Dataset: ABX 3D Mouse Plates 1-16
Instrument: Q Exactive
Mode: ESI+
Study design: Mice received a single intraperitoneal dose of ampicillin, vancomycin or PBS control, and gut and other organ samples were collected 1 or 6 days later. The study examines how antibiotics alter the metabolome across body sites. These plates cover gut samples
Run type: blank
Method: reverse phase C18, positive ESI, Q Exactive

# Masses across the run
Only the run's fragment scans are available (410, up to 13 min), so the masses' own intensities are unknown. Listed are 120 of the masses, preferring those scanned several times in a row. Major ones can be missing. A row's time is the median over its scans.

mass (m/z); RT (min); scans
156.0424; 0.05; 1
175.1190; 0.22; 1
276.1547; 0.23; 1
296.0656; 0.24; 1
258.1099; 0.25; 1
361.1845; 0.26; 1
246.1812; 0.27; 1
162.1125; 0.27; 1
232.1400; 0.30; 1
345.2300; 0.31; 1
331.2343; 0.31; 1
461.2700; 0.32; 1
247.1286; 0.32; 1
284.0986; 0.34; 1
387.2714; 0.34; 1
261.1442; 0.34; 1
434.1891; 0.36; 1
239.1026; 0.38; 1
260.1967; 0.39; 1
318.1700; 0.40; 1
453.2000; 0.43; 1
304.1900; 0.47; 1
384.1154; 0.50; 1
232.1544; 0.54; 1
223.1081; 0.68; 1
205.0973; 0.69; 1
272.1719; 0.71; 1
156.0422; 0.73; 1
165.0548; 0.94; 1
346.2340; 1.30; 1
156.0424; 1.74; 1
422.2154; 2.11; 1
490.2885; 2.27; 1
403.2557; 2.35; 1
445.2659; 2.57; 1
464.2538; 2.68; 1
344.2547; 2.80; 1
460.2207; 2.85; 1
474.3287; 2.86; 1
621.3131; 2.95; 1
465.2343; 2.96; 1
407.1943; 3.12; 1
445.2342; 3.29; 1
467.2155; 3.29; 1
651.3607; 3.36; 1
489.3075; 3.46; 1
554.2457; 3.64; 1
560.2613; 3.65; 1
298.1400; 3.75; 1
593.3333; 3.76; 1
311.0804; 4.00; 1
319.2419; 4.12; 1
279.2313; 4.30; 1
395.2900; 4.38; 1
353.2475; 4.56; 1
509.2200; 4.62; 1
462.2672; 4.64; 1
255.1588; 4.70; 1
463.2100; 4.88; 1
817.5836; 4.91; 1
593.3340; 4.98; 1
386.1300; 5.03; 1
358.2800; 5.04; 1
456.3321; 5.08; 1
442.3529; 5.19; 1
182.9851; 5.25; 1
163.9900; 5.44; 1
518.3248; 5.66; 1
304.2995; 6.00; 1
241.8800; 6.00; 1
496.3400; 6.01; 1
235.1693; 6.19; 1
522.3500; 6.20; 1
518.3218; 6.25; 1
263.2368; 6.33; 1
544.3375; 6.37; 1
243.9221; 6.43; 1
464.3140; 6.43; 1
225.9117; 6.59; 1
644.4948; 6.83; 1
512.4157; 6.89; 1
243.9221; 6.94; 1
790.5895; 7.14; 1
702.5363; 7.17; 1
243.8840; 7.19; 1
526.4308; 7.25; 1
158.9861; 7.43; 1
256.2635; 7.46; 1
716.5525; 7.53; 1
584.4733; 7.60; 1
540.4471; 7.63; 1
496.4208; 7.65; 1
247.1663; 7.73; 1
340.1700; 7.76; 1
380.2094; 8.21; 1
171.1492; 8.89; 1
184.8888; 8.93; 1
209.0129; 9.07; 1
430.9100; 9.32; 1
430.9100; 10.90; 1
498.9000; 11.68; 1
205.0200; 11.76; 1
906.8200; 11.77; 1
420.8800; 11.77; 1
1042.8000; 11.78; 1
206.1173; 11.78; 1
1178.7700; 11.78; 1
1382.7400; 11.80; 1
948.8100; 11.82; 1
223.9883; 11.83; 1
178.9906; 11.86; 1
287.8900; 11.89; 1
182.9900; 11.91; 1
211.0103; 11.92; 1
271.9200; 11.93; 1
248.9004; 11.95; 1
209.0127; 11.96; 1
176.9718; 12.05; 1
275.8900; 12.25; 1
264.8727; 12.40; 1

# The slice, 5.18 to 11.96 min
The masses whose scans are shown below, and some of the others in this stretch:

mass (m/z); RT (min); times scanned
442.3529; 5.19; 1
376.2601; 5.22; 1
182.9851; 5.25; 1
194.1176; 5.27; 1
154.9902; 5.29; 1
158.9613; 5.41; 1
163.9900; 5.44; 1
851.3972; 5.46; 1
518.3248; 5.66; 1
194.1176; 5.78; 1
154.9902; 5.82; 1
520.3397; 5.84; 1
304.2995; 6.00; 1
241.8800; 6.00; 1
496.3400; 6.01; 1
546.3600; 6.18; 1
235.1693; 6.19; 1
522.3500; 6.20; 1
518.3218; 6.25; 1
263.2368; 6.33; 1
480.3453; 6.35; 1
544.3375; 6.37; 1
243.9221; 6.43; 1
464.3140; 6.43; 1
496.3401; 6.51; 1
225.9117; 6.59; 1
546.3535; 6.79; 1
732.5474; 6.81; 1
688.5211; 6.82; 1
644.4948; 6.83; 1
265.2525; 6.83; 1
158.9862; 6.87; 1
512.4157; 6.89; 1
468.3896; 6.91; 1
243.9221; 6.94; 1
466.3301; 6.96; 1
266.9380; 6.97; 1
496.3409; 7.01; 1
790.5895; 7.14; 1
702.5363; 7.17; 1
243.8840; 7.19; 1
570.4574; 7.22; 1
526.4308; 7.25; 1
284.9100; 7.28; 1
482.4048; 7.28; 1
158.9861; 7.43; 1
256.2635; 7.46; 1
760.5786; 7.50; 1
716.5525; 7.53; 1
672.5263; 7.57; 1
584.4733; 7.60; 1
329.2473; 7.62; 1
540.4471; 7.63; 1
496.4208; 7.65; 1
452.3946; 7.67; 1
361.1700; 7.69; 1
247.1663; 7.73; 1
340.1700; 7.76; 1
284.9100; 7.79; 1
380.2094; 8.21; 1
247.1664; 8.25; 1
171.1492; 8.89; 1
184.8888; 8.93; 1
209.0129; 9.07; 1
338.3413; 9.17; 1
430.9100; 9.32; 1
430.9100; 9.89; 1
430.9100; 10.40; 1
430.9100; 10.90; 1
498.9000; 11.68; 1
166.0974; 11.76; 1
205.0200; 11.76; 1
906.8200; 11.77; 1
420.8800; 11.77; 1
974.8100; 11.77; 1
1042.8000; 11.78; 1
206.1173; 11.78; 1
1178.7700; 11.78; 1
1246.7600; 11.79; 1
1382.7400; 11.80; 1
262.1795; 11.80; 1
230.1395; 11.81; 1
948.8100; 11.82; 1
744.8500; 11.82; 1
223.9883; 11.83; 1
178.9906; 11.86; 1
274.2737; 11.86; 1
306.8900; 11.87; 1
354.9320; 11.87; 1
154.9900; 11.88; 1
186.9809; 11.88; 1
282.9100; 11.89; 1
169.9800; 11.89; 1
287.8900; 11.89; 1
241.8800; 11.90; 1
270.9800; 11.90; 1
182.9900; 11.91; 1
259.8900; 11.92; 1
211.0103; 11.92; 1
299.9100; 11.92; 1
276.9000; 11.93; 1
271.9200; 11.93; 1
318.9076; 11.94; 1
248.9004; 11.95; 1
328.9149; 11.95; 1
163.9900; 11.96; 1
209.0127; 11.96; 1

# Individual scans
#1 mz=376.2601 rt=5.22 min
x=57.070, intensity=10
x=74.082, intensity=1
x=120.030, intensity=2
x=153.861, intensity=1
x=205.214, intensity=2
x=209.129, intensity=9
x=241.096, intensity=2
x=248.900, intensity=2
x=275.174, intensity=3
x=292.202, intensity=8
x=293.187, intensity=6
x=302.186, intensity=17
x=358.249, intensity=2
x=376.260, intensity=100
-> Likely CC(C)(C)C(=O)Nc1cc(NC(=O)C(C)(C)C)cc(NC(=O)C(C)(C)C)c1 (C21H33N3O3, [M+H]+). Confidence 0.75.
Chance of each structure for C21H33N3O3 [M+H]+: 75% CC(C)(C)C(=O)Nc1cc(NC(=O)C(C)(C)C)cc(NC(=O)C(C)(C)C)c1 | 25% not listed
Peak formulas, by exact mass: 57.070 = C4H9+ (piece *C(C)(C)C) | 209.129 = C11H17N2O2+ | 292.202 = C16H26N3O2+ (piece *Nc1cc(NC(=O)C(C)(C)C)cc(NC(=O)C(C)(C)C)c1) | 293.187 = C16H25N2O3+ (loss of C5H9N) | 302.186 = C17H24N3O2+ (loss of C4H10O) | 358.249 = C21H32N3O2+ (loss of H2O) | 376.260 = precursor

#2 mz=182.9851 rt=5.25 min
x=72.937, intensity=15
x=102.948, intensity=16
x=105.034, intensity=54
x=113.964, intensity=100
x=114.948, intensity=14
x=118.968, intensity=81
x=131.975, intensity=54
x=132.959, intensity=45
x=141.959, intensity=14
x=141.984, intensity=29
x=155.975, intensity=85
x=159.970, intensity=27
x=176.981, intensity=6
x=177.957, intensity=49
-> Likely inorganic or metal-containing ion. Confidence 0.80.

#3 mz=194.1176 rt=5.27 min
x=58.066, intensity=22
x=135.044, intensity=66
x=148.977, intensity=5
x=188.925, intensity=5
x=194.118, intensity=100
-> [M]+ of C11H16NO2; best candidate, uncertain: (4-carboxyphenyl)methyl-trimethylazanium, C[N+](C)(C)Cc1ccc(C(=O)O)cc1. Confidence 0.57.
Chance of each structure for C11H16NO2 [M]+: 57% (4-carboxyphenyl)methyl-trimethylazanium, C[N+](C)(C)Cc1ccc(C(=O)O)cc1 | 6% (3-carboxyphenyl)methyl-trimethylazanium, C[N+](C)(C)Cc1cccc(C(=O)O)c1 | 37% not listed
Peak formulas, by exact mass: 58.066 = C3H8N+ | 135.044 = C8H7O2+ (loss of C3H9N) | 194.118 = precursor

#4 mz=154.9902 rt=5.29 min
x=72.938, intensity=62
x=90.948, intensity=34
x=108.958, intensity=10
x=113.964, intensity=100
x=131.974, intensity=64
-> Likely inorganic or metal-containing ion. Confidence 0.80.

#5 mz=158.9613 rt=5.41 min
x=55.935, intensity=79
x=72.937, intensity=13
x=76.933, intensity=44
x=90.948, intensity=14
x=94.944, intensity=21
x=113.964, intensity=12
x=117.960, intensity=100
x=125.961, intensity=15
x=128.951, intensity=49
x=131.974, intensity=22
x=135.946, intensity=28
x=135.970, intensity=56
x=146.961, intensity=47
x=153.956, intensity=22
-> Likely salt cluster ion. Confidence 0.80.

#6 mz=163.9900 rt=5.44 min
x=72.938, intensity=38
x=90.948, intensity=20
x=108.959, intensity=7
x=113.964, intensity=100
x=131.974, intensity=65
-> Likely inorganic or metal-containing ion. Confidence 0.80.

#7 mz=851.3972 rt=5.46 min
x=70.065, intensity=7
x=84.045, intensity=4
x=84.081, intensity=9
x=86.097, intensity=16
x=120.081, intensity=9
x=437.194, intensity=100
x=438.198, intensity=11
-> By mass alone: 120.081 C8H10N+, 86.097 C5H12N+, 84.081 C5H10N+, 70.065 C4H8N+. Possible markers: 86.097 (leucine or isoleucine immonium).

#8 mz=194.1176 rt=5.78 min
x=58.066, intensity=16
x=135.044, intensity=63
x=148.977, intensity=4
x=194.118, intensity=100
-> Composition C11H16NO2+; not identified further. This scan alone may not settle the call. Confidence 0.97.
Chance of each structure for C11H16NO2 [M]+: 47% (4-carboxyphenyl)methyl-trimethylazanium, C[N+](C)(C)Cc1ccc(C(=O)O)cc1 | 53% not listed
Peak formulas, by exact mass: 58.066 = C3H8N+ | 135.044 = C8H7O2+ (loss of C3H9N) | 194.118 = precursor

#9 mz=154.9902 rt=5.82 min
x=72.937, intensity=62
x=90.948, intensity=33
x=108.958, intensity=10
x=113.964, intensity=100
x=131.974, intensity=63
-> Likely inorganic or metal-containing ion. Confidence 0.80.

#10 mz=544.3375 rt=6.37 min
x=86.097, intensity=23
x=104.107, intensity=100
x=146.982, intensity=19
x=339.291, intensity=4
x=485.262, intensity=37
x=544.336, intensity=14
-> [M+Na]+ of LPC 18:1, C26H52NO7P; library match, given at the level the spectrum supports.
Peak formulas, by exact mass: 86.097 = C5H12N+ | 104.107 = C5H14NO+ | 146.982 = C2H5NaO4P+ | 339.291 = C21H39O3+ | 544.336 = precursor

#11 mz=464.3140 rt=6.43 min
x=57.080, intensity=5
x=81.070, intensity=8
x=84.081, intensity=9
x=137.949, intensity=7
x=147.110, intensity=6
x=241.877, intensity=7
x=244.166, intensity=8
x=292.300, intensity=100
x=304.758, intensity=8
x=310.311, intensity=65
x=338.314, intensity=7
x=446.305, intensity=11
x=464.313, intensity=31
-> Lipid LPE O-18:2 (C23H46NO6P, [M+H]+); chains and positions are not fixed. Confidence 0.91.
Peak formulas, by exact mass: 81.070 = C6H9+ | 84.081 = C5H10N+ | 292.300 = C20H38N+ | 310.311 = C20H40NO+ | 446.305 = C23H45NO5P+ (loss of H2O) | 464.313 = precursor

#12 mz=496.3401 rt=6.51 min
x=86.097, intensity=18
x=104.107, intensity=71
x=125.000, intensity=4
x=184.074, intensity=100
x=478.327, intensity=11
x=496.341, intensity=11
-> Lipid: LPC 16:0 (C24H50NO7P, [M+H]+).
Peak formulas, by exact mass: 86.097 = C5H12N+ | 104.107 = C5H14NO+ | 125.000 = C2H6O4P+ | 184.074 = C5H15NO4P+ | 496.341 = precursor

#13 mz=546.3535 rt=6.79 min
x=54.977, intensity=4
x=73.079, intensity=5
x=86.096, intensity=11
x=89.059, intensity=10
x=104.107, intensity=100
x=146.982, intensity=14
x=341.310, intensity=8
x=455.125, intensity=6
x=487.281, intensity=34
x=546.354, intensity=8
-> [M+Na]+ of LPC 18:0, C26H54NO7P; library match, given at the level the spectrum supports. The spectrum gives chain length, not branching or attachment site.
Peak formulas, by exact mass: 86.096 = C5H12N+ | 104.107 = C5H14NO+ | 146.982 = C2H5NaO4P+ | 487.281 = C23H45NaO7P+ (loss of C3H9N) | 546.354 = precursor

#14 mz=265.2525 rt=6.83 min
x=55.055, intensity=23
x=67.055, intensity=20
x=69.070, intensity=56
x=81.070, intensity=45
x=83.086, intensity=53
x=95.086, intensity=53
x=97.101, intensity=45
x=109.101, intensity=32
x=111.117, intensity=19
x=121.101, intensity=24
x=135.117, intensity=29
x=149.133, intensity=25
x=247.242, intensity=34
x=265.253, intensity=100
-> C18H34O2, seen as [M+H-H2O]+: FA 18:1. The chain is known only by its carbons and double bonds.
Peak formulas, by exact mass: 55.055 = C4H7+ | 67.055 = C5H7+ | 69.070 = C5H9+ | 81.070 = C6H9+ | 83.086 = C6H11+ | 95.086 = C7H11+ | 97.101 = C7H13+ | 109.101 = C8H13+ | 111.117 = C8H15+ | 121.101 = C9H13+ | 135.117 = C10H15+ | 149.133 = C11H17+ | 247.242 = C18H31+ (loss of H2O) | 265.253 = precursor

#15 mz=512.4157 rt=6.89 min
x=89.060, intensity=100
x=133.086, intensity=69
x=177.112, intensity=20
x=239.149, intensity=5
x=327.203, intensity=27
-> Ion C26H58NO8+, likely [M+NH4]+ of C26H54O8; structure open. Confidence 0.96. Likely class: Organooxygen compounds.
Peak formulas, by exact mass: 89.060 = C4H9O2+ | 133.086 = C6H13O3+ | 177.112 = C8H17O4+ | 239.149 = C10H23O6+ | 327.203 = C14H31O8+

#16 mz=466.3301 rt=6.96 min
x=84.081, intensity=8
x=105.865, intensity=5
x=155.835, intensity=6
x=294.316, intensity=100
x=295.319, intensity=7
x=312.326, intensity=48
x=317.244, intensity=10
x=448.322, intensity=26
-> Ion C23H49NO6P+, likely [M+H]+ of C23H48NO6P; structure open. Confidence 0.95. Likely class: Glycerophospholipids.
Chance of each structure for C23H48NO6P [M+H]+: 9% CCCCCCCCC=CCCCCCCCCNCCOP(=O)(O)OCC(O)CO (in silico) | 91% not listed
Peak formulas, by exact mass: 84.081 = C5H10N+ | 294.316 = C20H40N+ | 312.326 = C20H42NO+

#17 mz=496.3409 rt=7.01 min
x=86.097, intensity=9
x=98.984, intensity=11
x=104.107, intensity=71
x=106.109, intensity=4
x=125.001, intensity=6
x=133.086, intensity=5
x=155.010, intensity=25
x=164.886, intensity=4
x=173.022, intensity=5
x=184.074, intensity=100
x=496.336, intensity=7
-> Lipid: LPC 16:0 (C24H50NO7P, [M+H]+).
Peak formulas, by exact mass: 86.097 = C5H12N+ | 98.984 = H4O4P+ | 104.107 = C5H14NO+ | 125.001 = C2H6O4P+ | 155.010 = C3H8O5P+ | 173.022 = C3H10O6P+ | 184.074 = C5H15NO4P+ | 496.336 = precursor

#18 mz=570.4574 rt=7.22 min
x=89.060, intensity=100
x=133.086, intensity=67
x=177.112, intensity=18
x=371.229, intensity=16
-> Ion C29H64NO9+, likely [M+NH4]+ of C29H60O9; structure open. Confidence 0.96.
Chance of each structure for C29H60O9 [M+NH4]+: 26% CCCCCCCCCCCC(C)OCCOCCOCCOCCOCCOCCOCCOCCO | 14% CCCCCCCCCCCCCOCCOCCOCCOCCOCCOCCOCCOCCO | 4% CCCCCCCCCCC(CC)OCCOCCOCCOCCOCCOCCOCCOCCO (in silico) | 3% CCCCCCC(CCCCCC)OCCOCCOCCOCCOCCOCCOCCOCCO (in silico) | 53% not listed
Peak formulas, by exact mass: 89.060 = C4H9O2+ | 133.086 = C6H13O3+ | 177.112 = C8H17O4+ | 371.229 = C16H35O9+

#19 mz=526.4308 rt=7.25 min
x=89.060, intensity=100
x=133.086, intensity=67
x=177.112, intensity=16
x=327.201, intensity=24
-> Ion C27H60NO8+, likely [M+NH4]+ of C27H56O8; structure open. Confidence 0.99.
Chance of each structure for C27H56O8 [M+NH4]+: 19% CCCCCCCCCCCCCOCCOCCOCCOCCOCCOCCOCCO | 10% CCCCCCCCCCCC(C)OCCOCCOCCOCCOCCOCCOCCO (in silico) | 71% not listed
Peak formulas, by exact mass: 327.201 = C14H31O8+

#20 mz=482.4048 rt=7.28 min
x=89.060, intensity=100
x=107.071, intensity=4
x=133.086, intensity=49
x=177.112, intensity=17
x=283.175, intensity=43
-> Ion C25H56NO7+, likely [M+NH4]+ of C25H52O7; structure open. Confidence 0.93. Likely class: Organooxygen compounds.
Chance of each structure for C25H52O7 [M+NH4]+: 28% CCCCCCCCCCCCCOCCOCCOCCOCCOCCOCCO | 6% CCCCCCCCCCCC(C)OCCOCCOCCOCCOCCOCCO (in silico) | 66% not listed
Peak formulas, by exact mass: 107.071 = C4H11O3+ | 283.175 = C12H27O7+

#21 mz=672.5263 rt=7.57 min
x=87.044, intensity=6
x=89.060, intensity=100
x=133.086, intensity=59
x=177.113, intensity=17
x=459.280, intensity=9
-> Ion C34H74NO11+, likely [M+NH4]+ of C34H70O11; structure open. Confidence 0.92.
Chance of each structure for C34H70O11 [M+NH4]+: 28% CCCCCCCCCCCCCCOCCOCCOCCOCCOCCOCCOCCOCCOCCOCCO | 5% CCCCCCCCCCCCC(C)OCCOCCOCCOCCOCCOCCOCCOCCOCCOCCO (in silico) | 67% not listed
Peak formulas, by exact mass: 87.044 = C4H7O2+ | 89.060 = C4H9O2+ | 133.086 = C6H13O3+ | 177.113 = C8H17O4+ | 459.280 = C20H43O11+

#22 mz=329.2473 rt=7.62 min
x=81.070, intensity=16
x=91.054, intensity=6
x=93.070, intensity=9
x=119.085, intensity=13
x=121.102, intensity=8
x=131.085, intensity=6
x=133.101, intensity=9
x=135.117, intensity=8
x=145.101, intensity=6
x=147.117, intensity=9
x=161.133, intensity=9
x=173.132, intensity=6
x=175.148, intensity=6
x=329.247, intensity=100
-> Composition C22H33O2+; not identified further. Confidence 1.00.
Peak formulas, by exact mass: 81.070 = C6H9+ | 91.054 = C7H7+ | 93.070 = C7H9+ | 119.085 = C9H11+ | 121.102 = C9H13+ | 131.085 = C10H11+ | 133.101 = C10H13+ | 135.117 = C10H15+ | 145.101 = C11H13+ | 147.117 = C11H15+ | 161.133 = C12H17+ | 173.132 = C13H17+ | 175.148 = C13H19+ | 329.247 = precursor

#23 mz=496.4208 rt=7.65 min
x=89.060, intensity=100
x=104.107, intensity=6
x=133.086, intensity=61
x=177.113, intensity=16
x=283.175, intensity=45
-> Ion C26H58NO7+, likely [M+NH4]+ of C26H54O7; structure open. Confidence 0.92. Likely class: Organooxygen compounds.
Peak formulas, by exact mass: 283.175 = C12H27O7+

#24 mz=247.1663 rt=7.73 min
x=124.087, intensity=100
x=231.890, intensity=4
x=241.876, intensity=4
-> Composition C12H19N6+; not identified further. Confidence 0.97.
Peak formulas, by exact mass: 124.087 = C6H10N3+

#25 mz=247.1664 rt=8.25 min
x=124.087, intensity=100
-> Composition C12H19N6+; not identified further. Confidence 0.92.
Peak formulas, by exact mass: 124.087 = C6H10N3+

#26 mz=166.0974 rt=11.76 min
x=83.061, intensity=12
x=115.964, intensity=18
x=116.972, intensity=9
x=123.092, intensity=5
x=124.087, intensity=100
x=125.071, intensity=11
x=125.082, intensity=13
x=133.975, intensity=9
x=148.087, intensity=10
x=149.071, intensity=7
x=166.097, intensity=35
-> Ion C8H12N3O+, likely [M+H]+ of C8H11N3O; structure open. Confidence 0.94.
Chance of each structure for C8H11N3O [M+H]+: 5% N-(4,6-dimethylpyrimidin-2-yl)acetamide, CC(=O)Nc1nc(C)cc(C)n1 | 5% N-(2,5-dimethylpyrimidin-4-yl)acetamide, CC(=O)Nc1nc(C)ncc1C (in silico) | 90% not listed
Peak formulas, by exact mass: 83.061 = C4H7N2+ (loss of C4H5NO) | 123.092 = C7H11N2+ (loss of HNCO) | 124.087 = C6H10N3+ (loss of C2H2O) | 125.071 = C6H9N2O+ (loss of C2H3N) | 148.087 = C8H10N3+ (loss of H2O) | 149.071 = C8H9N2O+ (loss of NH3) | 166.097 = precursor

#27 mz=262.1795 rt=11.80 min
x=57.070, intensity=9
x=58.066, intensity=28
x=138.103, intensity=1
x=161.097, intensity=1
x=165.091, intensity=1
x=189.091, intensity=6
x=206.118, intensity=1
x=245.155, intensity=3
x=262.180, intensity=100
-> Composition C16H24NO2+; not identified further. Confidence 1.00.
Peak formulas, by exact mass: 57.070 = C4H9+ | 58.066 = C3H8N+ | 161.097 = C11H13O+ | 165.091 = C10H13O2+ (loss of C6H11N) | 189.091 = C12H13O2+ (loss of C4H11N) | 206.118 = C12H16NO2+ (loss of C4H8) | 245.155 = C16H21O2+ (loss of NH3) | 262.180 = precursor

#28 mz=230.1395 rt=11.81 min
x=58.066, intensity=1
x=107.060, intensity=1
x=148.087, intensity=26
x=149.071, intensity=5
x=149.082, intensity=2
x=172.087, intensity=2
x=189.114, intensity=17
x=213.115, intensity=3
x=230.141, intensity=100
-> Composition C12H16N5+; not identified further. Confidence 1.00.
Peak formulas, by exact mass: 58.066 = C3H8N+ | 107.060 = C6H7N2+ | 148.087 = C8H10N3+ (loss of C4H6N2) | 149.082 = C7H9N4+ (loss of C5H7N) | 172.087 = C10H10N3+ (loss of C2H6N2) | 189.114 = C10H13N4+ (loss of C2H3N) | 213.115 = C12H13N4+ (loss of NH3) | 230.141 = precursor

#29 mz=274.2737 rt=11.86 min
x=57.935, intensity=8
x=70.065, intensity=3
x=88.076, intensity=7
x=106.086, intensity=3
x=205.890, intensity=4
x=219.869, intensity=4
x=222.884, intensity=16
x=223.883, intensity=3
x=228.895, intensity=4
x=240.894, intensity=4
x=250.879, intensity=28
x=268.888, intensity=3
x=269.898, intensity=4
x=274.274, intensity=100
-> Composition C16H36NO2+; not identified further.

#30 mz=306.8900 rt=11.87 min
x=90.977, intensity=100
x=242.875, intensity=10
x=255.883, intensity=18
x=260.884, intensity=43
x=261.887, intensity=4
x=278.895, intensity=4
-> Likely inorganic or metal-containing ion. Confidence 0.80.

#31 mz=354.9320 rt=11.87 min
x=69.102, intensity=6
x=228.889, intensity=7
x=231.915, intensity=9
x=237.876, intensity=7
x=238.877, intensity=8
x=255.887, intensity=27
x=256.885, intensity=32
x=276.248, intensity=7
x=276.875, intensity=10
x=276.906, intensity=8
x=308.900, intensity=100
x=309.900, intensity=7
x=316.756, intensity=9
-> Likely inorganic or metal-containing ion. Confidence 0.80.

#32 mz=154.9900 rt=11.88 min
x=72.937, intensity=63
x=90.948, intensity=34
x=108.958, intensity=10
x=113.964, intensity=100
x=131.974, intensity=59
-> Likely inorganic or metal-containing ion. Confidence 0.80.

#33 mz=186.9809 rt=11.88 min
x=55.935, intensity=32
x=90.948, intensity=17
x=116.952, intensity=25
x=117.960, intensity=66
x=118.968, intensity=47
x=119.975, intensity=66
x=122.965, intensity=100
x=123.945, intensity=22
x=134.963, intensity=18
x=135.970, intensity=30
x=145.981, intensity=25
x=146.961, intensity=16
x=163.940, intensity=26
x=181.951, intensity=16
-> Likely inorganic or metal-containing ion. Confidence 0.80.

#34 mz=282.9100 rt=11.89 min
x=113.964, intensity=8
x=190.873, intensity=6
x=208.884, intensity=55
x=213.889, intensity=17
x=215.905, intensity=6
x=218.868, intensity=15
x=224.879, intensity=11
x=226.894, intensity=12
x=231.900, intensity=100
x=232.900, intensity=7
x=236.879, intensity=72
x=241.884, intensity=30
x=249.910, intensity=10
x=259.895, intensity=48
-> Likely inorganic or metal-containing ion. Confidence 0.80.

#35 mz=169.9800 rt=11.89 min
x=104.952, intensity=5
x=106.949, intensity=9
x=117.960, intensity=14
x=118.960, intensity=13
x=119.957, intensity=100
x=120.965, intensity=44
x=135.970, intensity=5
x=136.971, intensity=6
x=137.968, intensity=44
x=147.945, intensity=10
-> Likely inorganic or metal-containing ion. Confidence 0.80.

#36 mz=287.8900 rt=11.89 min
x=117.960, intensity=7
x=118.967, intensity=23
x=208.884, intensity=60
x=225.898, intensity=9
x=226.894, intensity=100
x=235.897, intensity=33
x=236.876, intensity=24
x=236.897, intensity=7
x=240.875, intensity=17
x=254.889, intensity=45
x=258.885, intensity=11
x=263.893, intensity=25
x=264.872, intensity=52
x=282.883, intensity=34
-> Likely inorganic or metal-containing ion. Confidence 0.80.

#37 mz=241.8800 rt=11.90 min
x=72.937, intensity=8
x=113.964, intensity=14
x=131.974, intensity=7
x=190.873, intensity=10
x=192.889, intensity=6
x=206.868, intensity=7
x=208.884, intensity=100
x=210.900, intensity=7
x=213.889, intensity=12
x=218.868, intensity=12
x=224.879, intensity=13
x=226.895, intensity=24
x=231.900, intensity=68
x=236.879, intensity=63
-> Likely inorganic or metal-containing ion. Confidence 0.80.

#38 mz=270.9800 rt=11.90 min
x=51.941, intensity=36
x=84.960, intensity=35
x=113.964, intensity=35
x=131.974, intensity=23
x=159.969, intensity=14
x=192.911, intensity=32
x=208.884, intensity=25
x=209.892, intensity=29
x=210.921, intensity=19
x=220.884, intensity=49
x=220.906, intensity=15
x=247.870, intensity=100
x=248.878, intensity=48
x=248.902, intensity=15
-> Likely inorganic or metal-containing ion. Confidence 0.65.

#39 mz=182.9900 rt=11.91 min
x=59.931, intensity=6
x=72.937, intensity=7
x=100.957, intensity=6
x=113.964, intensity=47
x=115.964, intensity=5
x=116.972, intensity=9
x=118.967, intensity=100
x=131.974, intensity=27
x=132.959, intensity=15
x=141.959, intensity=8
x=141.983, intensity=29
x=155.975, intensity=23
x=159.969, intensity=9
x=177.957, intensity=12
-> Likely inorganic or metal-containing ion. Confidence 0.80.

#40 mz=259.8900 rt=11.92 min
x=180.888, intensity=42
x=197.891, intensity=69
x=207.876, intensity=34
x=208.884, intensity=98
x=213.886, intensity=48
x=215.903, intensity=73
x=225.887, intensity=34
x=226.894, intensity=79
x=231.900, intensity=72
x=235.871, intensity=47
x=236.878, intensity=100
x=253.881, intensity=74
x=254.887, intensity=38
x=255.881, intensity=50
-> Likely inorganic or metal-containing ion. Confidence 0.80.

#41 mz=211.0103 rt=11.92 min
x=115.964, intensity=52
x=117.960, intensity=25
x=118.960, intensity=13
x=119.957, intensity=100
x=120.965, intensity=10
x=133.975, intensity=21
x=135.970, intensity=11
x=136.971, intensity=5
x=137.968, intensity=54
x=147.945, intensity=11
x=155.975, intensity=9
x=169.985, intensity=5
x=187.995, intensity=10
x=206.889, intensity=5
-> Likely inorganic or metal-containing ion. Confidence 0.80.

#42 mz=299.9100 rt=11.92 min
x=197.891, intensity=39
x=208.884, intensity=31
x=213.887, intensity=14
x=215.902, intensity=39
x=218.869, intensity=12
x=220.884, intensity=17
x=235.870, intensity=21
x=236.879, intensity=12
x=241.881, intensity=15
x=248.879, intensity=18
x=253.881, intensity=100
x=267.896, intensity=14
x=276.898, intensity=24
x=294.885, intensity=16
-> Likely inorganic or metal-containing ion. Confidence 0.80.

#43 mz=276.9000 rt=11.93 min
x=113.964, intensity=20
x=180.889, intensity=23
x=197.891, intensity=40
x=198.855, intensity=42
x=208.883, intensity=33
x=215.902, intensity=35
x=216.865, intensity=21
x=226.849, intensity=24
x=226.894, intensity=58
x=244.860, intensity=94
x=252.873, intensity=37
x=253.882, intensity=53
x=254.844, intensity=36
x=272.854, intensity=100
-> Likely inorganic or metal-containing ion. Confidence 0.80.

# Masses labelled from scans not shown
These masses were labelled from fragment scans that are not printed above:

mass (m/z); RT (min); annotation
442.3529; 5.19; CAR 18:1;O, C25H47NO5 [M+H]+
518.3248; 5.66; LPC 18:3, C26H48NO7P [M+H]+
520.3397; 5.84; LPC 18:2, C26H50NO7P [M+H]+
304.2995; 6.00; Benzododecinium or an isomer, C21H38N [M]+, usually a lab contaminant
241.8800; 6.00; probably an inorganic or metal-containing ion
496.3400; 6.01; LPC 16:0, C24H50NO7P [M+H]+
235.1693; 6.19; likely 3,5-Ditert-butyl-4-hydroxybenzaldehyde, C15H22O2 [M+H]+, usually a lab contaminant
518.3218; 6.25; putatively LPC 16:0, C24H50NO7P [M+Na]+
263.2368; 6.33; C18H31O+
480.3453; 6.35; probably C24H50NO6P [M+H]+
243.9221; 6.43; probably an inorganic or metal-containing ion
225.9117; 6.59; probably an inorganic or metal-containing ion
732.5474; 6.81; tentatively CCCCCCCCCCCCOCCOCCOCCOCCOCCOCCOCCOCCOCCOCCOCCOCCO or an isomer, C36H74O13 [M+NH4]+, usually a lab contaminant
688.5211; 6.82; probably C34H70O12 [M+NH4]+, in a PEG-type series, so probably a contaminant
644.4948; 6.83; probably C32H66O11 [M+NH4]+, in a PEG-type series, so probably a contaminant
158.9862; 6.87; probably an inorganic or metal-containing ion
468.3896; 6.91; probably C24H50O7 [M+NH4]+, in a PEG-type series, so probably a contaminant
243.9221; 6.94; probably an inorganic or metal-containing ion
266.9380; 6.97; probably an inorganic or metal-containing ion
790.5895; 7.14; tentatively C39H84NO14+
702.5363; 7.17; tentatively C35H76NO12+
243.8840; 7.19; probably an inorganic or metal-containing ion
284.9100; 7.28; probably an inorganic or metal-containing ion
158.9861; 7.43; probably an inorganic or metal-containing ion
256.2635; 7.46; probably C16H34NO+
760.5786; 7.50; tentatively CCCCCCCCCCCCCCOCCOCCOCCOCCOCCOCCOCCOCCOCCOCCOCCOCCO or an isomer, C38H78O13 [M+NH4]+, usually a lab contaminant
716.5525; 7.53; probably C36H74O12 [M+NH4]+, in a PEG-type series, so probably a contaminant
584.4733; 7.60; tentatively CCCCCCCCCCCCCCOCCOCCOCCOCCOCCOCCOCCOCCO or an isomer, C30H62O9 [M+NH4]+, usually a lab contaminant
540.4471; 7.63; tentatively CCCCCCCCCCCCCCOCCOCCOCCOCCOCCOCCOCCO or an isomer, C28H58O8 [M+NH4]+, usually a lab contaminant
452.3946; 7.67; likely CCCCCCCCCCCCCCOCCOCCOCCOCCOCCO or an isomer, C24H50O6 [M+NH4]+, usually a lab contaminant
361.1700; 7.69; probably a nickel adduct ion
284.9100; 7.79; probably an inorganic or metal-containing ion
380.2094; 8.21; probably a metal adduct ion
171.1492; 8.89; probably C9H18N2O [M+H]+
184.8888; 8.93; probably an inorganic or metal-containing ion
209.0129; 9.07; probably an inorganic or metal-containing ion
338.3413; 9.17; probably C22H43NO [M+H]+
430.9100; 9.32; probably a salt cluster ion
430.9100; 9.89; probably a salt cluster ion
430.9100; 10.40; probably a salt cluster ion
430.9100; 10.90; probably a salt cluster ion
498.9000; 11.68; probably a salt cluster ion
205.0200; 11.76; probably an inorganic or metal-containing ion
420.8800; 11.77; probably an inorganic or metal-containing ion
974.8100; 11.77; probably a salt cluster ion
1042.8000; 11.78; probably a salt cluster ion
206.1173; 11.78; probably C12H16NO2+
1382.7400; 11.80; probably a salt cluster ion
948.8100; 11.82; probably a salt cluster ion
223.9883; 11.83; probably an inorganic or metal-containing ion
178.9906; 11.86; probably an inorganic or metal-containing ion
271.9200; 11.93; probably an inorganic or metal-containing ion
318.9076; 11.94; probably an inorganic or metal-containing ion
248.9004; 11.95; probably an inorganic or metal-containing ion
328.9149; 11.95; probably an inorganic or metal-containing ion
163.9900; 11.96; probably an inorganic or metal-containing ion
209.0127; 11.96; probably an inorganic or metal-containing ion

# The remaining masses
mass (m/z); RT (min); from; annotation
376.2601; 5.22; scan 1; likely CC(C)(C)C(=O)Nc1cc(NC(=O)C(C)(C)C)cc(NC(=O)C(C)(C)C)c1, C21H33N3O3 [M+H]+, usually a lab contaminant
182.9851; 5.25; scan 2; probably an inorganic or metal-containing ion
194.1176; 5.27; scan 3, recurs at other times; tentatively (4-carboxyphenyl)methyl-trimethylazanium, C11H16NO2 [M]+, usually a lab contaminant (perhaps background, or a peak's tail)
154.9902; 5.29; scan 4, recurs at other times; probably an inorganic or metal-containing ion (perhaps background, or a peak's tail)
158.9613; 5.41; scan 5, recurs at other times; probably a salt cluster ion (perhaps background, or a peak's tail)
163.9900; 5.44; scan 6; probably an inorganic or metal-containing ion
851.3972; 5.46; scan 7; unknown
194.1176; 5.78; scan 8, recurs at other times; probably C11H16NO2+ (perhaps background, or a peak's tail)
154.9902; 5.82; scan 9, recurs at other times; probably an inorganic or metal-containing ion (perhaps background, or a peak's tail)
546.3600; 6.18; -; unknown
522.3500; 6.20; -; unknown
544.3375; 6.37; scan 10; putatively LPC 18:1, C26H52NO7P [M+Na]+
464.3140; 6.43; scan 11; LPE O-18:2, C23H46NO6P [M+H]+
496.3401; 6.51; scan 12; LPC 16:0, C24H50NO7P [M+H]+
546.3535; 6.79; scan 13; putatively LPC 18:0, C26H54NO7P [M+Na]+
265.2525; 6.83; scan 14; putatively FA 18:1, C18H34O2 [M+H-H2O]+
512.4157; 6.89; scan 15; probably C26H54O8 [M+NH4]+, in a PEG-type series, so probably a contaminant
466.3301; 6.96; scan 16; probably C23H48NO6P [M+H]+
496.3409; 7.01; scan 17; LPC 16:0, C24H50NO7P [M+H]+
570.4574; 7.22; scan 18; probably C29H60O9 [M+NH4]+
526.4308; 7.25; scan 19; probably C27H56O8 [M+NH4]+
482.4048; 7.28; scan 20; probably C25H52O7 [M+NH4]+
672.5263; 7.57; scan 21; probably C34H70O11 [M+NH4]+, in a PEG-type series, so probably a contaminant
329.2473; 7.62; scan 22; C22H33O2+
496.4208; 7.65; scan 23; probably C26H54O7 [M+NH4]+, in a PEG-type series, so probably a contaminant
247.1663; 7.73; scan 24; C12H19N6+
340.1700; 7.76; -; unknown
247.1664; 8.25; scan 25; C12H19N6+
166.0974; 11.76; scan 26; probably C8H11N3O [M+H]+
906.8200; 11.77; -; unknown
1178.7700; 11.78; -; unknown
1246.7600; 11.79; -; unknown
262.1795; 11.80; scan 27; C16H24NO2+
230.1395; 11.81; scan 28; C12H16N5+
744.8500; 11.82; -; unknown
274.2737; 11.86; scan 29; probably C16H36NO2+
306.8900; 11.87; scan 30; probably an inorganic or metal-containing ion
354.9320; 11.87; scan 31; probably an inorganic or metal-containing ion
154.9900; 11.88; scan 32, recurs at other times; probably an inorganic or metal-containing ion (perhaps background, or a peak's tail)
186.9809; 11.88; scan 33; probably an inorganic or metal-containing ion
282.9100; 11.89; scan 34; probably an inorganic or metal-containing ion
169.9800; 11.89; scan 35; probably an inorganic or metal-containing ion
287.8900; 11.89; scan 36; probably an inorganic or metal-containing ion
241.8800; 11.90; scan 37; probably an inorganic or metal-containing ion
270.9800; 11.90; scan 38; probably an inorganic or metal-containing ion
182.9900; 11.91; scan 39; probably an inorganic or metal-containing ion
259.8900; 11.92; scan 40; probably an inorganic or metal-containing ion
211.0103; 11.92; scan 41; probably an inorganic or metal-containing ion
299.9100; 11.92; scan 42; probably an inorganic or metal-containing ion
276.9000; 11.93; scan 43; probably an inorganic or metal-containing ion